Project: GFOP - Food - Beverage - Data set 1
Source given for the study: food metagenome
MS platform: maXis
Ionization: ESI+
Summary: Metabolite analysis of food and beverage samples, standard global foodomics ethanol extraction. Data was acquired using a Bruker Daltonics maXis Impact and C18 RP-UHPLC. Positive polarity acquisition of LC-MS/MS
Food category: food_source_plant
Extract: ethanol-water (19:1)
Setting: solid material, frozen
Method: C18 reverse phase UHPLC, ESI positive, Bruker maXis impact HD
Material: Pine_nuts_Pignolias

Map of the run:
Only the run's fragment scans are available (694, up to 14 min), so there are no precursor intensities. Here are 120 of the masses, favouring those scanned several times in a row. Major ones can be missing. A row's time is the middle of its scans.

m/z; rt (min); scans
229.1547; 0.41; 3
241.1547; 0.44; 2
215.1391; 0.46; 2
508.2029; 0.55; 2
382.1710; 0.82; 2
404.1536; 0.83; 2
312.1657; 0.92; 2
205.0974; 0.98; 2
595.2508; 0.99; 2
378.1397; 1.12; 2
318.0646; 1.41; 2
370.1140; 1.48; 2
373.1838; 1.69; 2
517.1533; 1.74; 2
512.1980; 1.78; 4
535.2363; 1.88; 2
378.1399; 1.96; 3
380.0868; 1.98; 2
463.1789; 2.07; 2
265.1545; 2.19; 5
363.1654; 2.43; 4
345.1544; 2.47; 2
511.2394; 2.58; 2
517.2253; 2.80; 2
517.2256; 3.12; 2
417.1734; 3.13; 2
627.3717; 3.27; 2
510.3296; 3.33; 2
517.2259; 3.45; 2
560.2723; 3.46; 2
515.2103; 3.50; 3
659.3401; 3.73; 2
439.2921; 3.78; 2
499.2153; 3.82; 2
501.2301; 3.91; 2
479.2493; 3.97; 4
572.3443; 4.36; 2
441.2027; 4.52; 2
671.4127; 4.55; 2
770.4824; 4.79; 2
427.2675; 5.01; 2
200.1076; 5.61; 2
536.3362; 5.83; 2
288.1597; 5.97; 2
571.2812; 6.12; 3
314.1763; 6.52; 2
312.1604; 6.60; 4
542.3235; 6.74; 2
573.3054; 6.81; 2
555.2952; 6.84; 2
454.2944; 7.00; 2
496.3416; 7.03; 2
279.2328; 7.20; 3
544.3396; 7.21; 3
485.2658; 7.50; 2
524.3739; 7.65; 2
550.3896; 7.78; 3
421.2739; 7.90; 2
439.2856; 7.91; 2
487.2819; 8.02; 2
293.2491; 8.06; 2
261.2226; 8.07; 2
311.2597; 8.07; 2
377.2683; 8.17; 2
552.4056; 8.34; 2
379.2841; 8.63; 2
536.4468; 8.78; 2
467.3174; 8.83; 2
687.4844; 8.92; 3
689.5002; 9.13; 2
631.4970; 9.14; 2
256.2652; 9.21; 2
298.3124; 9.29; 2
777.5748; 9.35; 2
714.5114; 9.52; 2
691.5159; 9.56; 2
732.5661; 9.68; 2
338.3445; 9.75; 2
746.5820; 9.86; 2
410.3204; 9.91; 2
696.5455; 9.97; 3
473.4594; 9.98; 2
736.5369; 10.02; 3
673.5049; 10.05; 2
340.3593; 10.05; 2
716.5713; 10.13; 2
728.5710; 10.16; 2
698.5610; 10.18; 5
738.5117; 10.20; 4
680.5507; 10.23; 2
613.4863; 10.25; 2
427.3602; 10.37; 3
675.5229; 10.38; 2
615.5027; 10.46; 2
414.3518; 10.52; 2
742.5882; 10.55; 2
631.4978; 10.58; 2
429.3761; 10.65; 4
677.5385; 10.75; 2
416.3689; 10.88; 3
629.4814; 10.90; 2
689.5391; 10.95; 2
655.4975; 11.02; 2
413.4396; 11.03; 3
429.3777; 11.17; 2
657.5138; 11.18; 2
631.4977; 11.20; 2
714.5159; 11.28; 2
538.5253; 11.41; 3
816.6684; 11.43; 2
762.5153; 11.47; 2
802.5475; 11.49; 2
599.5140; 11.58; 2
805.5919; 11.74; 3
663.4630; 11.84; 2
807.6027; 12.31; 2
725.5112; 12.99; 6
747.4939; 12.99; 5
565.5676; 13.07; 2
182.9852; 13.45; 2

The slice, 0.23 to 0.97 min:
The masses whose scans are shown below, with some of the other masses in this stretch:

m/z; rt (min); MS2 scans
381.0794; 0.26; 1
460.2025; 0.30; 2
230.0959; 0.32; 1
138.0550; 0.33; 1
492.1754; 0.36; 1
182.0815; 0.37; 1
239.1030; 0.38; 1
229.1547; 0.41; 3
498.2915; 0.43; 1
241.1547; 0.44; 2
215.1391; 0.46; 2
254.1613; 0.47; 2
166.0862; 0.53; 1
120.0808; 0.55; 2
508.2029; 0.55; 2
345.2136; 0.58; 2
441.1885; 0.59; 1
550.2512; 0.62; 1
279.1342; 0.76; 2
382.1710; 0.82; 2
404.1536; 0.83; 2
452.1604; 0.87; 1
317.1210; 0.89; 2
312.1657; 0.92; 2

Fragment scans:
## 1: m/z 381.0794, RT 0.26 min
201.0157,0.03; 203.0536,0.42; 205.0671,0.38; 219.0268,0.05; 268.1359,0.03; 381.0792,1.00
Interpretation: Fragments: 219.0268 C9H8NaO5+, 203.0536 C6H12NaO6+, 201.0157 C9H6NaO4+. Ion formula probably C15H18NaO10+.

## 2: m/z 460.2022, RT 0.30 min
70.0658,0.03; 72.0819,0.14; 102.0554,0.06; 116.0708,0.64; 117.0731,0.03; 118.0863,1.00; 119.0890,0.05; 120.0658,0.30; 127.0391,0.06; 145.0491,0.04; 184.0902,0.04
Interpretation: Formula candidates: C17H34NO13+ 0.38. Small ions: 120.0658 C4H10NO3+, 118.0863 C5H12NO2+, 116.0708 C5H10NO2+, 102.0554 C4H8NO2+, 72.0819 C4H10N+.

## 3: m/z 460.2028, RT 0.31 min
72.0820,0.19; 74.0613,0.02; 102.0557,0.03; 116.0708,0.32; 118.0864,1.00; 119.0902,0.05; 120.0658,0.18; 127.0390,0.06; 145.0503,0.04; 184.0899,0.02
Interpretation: Small ions: 120.0658 C4H10NO3+, 118.0864 C5H12NO2+, 116.0708 C5H10NO2+, 72.0820 C4H10N+.

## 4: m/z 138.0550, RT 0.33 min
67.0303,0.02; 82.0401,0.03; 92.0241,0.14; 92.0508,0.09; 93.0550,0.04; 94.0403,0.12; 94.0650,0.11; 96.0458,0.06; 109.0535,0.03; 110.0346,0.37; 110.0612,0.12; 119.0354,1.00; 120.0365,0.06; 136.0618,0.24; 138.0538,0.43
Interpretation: Assigned product ions: 110.0612 C6H8NO+, 94.0650 C6H8N+. The ion is C7H8NO2+.

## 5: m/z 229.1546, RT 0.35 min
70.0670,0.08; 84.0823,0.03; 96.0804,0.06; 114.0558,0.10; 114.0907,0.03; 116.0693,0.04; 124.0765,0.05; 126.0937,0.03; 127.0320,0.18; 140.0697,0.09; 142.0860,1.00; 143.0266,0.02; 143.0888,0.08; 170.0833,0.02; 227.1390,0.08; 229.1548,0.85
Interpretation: Assigned product ions: 142.0860 C7H12NO2+, 114.0558 C5H8NO2+. Tentatively Tmap, CC(C(=O)N1CCCC1C(=O)[O-])[N+](C)(C)C (C11H21N2O3, [M]+).
Structure candidates, most likely first: Tmap, CC(C(=O)N1CCCC1C(=O)[O-])[N+](C)(C)C as [M]+ (66%) | C[N+](C)(C)CCC(=O)N1CCCC1C(=O)O as [M]+ (in silico) (3%) | other (31%)

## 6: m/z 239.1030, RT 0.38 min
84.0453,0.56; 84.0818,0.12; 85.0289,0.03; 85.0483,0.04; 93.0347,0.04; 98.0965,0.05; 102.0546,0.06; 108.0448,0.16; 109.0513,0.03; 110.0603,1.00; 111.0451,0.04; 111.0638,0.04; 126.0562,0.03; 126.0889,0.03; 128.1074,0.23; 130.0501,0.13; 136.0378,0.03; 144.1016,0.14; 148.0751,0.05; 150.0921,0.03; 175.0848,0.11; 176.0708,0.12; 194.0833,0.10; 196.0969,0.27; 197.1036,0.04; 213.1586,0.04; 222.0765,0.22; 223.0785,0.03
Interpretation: Fragment formulas: 222.0765 C11H12NO4+, 196.0969 C10H14NO3+, 130.0501 C5H8NO3+, 110.0603 C6H8NO+, 108.0448 C6H6NO+, 84.0453 C4H6NO+. Tentatively gamma-Glutaminyl-4-hydroxybenzene, NC(CCC(=O)Nc1ccc(O)cc1)C(=O)O or a related isomer (C11H14N2O4, [M+H]+). Class: Carboxylic acids and derivatives.
Structure candidates for C11H14N2O4 [M+H]+, most likely first: gamma-Glutaminyl-4-hydroxybenzene, NC(CCC(=O)Nc1ccc(O)cc1)C(=O)O (42%) | 2-amino-5-(2-hydroxyanilino)-5-oxopentanoic acid, NC(CCC(=O)Nc1ccccc1O)C(=O)O (7%) | other (51%)

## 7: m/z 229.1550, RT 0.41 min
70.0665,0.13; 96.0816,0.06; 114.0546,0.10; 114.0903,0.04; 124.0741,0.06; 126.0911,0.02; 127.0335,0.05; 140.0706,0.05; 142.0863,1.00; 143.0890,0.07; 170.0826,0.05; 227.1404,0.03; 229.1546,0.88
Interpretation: Assigned ions: 142.0863 C7H12NO2+, 114.0546 C5H8NO2+, 96.0816 C6H10N+, 70.0665 C4H8N+. Tentatively Tmap, CC(C(=O)N1CCCC1C(=O)[O-])[N+](C)(C)C (C11H21N2O3, [M]+).
Structure candidates, most likely first: Tmap, CC(C(=O)N1CCCC1C(=O)[O-])[N+](C)(C)C as [M]+ (68%) | C[N+](C)(C)CCC(=O)N1CCCC1C(=O)O as [M]+ (in silico) (3%) | other (29%)

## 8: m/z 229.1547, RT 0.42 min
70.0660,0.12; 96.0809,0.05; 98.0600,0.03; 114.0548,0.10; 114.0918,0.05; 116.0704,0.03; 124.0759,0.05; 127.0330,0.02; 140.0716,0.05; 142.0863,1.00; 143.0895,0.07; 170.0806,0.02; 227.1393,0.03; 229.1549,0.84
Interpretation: Peaks explained: 142.0863 C7H12NO2+, 114.0548 C5H8NO2+, 96.0809 C6H10N+, 70.0660 C4H8N+. Tentatively Tmap, CC(C(=O)N1CCCC1C(=O)[O-])[N+](C)(C)C (C11H21N2O3, [M]+).
Structure candidates, most likely first: Tmap, CC(C(=O)N1CCCC1C(=O)[O-])[N+](C)(C)C as [M]+ (68%) | C[N+](C)(C)CCC(=O)N1CCCC1C(=O)O as [M]+ (in silico) (3%) | other (29%)

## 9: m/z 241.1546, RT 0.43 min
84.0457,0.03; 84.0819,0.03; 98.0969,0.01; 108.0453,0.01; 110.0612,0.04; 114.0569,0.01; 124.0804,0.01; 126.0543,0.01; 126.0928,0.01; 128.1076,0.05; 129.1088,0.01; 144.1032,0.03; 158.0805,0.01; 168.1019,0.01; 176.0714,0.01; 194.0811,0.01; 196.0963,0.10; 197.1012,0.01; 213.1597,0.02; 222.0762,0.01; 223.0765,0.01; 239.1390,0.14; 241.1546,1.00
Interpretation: The ion is C12H21N2O3+. A better scan would help confirm this.

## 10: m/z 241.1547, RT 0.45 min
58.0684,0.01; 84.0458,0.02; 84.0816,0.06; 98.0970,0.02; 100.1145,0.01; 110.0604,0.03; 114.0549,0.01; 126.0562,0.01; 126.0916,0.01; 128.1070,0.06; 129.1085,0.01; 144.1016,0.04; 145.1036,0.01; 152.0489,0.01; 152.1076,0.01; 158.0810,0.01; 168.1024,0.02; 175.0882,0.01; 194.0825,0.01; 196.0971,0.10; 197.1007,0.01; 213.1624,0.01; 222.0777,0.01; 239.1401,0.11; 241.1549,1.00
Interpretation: Assigned ions: 196.0971 C10H14NO3+, 128.1070 C7H14NO+, 84.0816 C5H10N+. The ion is C12H21N2O3+.

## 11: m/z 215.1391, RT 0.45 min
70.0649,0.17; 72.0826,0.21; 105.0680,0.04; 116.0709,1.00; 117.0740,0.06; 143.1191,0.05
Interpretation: Peaks explained: 116.0709 C5H10NO2+, 70.0649 C4H8N+. [M+H]+ of C10H18N2O3; probably Valylproline, CC(C)C(N)C(=O)N1CCCC1C(=O)O or a near isomer. Class: Carboxylic acids and derivatives.

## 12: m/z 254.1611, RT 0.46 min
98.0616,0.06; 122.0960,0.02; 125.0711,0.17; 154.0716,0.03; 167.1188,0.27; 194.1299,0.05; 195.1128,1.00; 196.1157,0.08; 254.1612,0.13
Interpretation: Peaks explained: 195.1128 C10H15N2O2+, 167.1188 C9H15N2O+, 125.0711 C6H9N2O+, 98.0616 C5H8NO+. Tentatively Verpacamide A, NC(N)=NCCCC1NC(=O)C2CCCN2C1=O or a related isomer (C11H19N5O2, [M+H]+). Class: Carboxylic acids and derivatives.

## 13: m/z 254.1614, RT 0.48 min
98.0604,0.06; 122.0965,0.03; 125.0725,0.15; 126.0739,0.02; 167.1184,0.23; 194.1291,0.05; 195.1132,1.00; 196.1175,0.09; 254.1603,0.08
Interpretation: Assigned ions: 195.1132 C10H15N2O2+, 194.1291 C10H16N3O+, 167.1184 C9H15N2O+, 125.0725 C6H9N2O+, 98.0604 C5H8NO+. Tentatively Verpacamide A, NC(N)=NCCCC1NC(=O)C2CCCN2C1=O or a related isomer (C11H19N5O2, [M+H]+). Class: Carboxylic acids and derivatives.

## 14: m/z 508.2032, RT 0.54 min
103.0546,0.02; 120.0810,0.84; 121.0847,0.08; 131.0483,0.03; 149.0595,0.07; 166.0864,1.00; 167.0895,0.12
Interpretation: Ion formula probably C21H34NO13+. This ion alone may not settle the call.

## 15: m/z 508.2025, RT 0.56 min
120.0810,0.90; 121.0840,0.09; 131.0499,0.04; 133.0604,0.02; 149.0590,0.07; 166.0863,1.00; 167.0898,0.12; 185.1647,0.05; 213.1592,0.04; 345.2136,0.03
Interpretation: Ion formula probably C21H34NO13+. This ion alone may not settle the call.

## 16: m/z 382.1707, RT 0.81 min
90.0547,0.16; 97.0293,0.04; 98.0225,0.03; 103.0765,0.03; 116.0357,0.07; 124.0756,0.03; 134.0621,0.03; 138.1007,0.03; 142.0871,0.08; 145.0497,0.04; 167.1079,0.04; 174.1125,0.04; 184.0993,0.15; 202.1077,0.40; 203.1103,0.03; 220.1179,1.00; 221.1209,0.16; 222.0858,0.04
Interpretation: Assigned ions: 220.1179 C9H18NO5+, 202.1077 C9H16NO4+, 142.0871 C7H12NO2+, 116.0357 C4H6NO3+, 90.0547 C3H8NO2+. Tentatively CC(C)(COC1OC(CO)C(O)C(O)C1O)C(O)C(=O)NCCC(=O)O or a related isomer (C15H27NO10, [M+H]+). Class: Fatty Acyls.
Structure candidates for C15H27NO10 [M+H]+, most likely first: CC(C)(COC1OC(CO)C(O)C(O)C1O)C(O)C(=O)NCCC(=O)O (24%) | other (76%)

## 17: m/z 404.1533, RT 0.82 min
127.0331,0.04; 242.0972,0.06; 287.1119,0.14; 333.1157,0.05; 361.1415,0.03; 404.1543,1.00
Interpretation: Comes out with scan 16, and the two masses fit one molecule, C15H27NO10, as [M+H]+ there and [M+Na]+ here. The ion is then C15H27NNaO10+.
Structure candidates for C15H27NO10 [M+Na]+, most likely first: CC(C)(COC1OC(CO)C(O)C(O)C1O)C(O)C(=O)NCCC(=O)O (15%) | other (85%)

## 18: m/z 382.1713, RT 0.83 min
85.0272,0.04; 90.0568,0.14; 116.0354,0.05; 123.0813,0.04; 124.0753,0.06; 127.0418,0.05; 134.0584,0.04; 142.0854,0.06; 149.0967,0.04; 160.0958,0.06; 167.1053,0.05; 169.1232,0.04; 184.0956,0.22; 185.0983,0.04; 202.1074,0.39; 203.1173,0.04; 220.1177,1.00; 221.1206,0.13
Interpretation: Fragment formulas: 220.1177 C9H18NO5+, 202.1074 C9H16NO4+, 124.0753 C7H10NO+. Tentatively CC(C)(COC1OC(CO)C(O)C(O)C1O)C(O)C(=O)NCCC(=O)O or a related isomer (C15H27NO10, [M+H]+). Class: Fatty Acyls.
Structure candidates for C15H27NO10 [M+H]+, most likely first: CC(C)(COC1OC(CO)C(O)C(O)C1O)C(O)C(=O)NCCC(=O)O (24%) | other (76%)

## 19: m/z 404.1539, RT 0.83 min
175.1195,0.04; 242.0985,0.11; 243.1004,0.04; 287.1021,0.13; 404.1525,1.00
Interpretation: Comes out with scan 16, and the two masses fit one molecule, C15H27NO10, as [M+H]+ there and [M+Na]+ here. The ion is then C15H27NNaO10+.
Structure candidates for C15H27NO10 [M+Na]+, most likely first: CC(C)(COC1OC(CO)C(O)C(O)C1O)C(O)C(=O)NCCC(=O)O (15%) | other (85%)

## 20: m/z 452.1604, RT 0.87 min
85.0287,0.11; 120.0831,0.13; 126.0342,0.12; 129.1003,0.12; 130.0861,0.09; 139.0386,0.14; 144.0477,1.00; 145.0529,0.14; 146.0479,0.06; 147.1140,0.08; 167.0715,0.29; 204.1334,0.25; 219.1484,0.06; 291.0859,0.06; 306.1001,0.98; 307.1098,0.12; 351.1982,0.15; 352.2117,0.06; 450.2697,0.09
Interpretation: Losses from the precursor: C6H10O4 to 306.1001. Small ions: 85.0287 C4H5O2+.

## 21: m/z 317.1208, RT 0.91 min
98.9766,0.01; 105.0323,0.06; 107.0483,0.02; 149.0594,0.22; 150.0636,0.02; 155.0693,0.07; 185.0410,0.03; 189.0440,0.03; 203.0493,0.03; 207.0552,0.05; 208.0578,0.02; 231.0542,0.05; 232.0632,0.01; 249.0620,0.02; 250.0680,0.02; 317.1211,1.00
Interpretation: Fragments: 155.0693 C6H12NaO3+, 149.0594 C9H9O2+, 105.0323 C5H6NaO+. Ion C12H22NaO8+, likely [M+Na]+ of C12H22O8; structure open.

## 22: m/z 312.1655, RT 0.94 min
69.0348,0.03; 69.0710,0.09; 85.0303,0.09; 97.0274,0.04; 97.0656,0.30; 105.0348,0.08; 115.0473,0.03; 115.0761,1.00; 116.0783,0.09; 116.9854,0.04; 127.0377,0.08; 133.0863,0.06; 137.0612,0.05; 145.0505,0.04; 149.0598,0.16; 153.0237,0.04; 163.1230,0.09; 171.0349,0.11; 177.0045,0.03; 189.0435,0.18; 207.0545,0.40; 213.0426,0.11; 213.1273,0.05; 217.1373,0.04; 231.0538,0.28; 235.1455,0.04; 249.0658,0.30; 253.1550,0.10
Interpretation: Appears at about the same time as scan 21, and the two masses fit one molecule, C12H22O8, as [M+Na]+ there and [M+NH4]+ here. The ion is then C12H26NO8+.

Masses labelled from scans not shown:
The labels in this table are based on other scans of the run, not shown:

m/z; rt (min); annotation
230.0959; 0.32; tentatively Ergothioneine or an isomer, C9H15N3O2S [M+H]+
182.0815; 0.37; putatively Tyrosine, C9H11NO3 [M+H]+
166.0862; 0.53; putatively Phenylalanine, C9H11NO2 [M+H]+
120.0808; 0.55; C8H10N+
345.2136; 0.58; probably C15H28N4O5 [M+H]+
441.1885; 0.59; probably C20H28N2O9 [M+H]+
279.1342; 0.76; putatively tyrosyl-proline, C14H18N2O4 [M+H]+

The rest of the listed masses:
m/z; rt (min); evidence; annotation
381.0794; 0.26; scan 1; tentatively C15H18NaO10+
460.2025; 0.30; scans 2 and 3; no label
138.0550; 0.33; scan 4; probably C7H8NO2+
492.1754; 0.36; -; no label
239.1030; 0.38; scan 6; tentatively gamma-Glutaminyl-4-hydroxybenzene or an isomer, C11H14N2O4 [M+H]+
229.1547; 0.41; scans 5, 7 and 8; tentatively Tmap, C11H21N2O3 [M]+
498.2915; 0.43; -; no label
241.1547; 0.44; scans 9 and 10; probably C12H21N2O3+
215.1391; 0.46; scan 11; likely Valylproline or an isomer, C10H18N2O3 [M+H]+
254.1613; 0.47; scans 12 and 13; tentatively Verpacamide A or an isomer, C11H19N5O2 [M+H]+
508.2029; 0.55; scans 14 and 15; tentatively C21H34NO13+
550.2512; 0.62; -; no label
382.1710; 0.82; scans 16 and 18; tentatively CC(C)(COC1OC(CO)C(O)C(O)C1O)C(O)C(=O)NCCC(=O)O or an isomer, C15H27NO10 [M+H]+
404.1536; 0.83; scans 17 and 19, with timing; probably [M+Na]+ of the molecule that gives 382.1710 (C15H27NO10)
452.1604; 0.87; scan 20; no label
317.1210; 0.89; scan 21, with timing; probably [M+Na]+ of the molecule that gives 312.1657 (C12H22O8)
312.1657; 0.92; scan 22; probably C12H22O8 [M+NH4]+

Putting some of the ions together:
- At 0.82 min, 2 masses probably come from one molecule, tentatively CC(C)(COC1OC(CO)C(O)C(O)C1O)C(O)C(=O)NCCC(=O)O or an isomer (C15H27NO10): 382.1710 [M+H]+ and 404.1536 [M+Na]+.
- At 0.92 min, 2 masses probably come from one molecule, C12H22O8: 312.1657 [M+NH4]+ and 317.1210 [M+Na]+.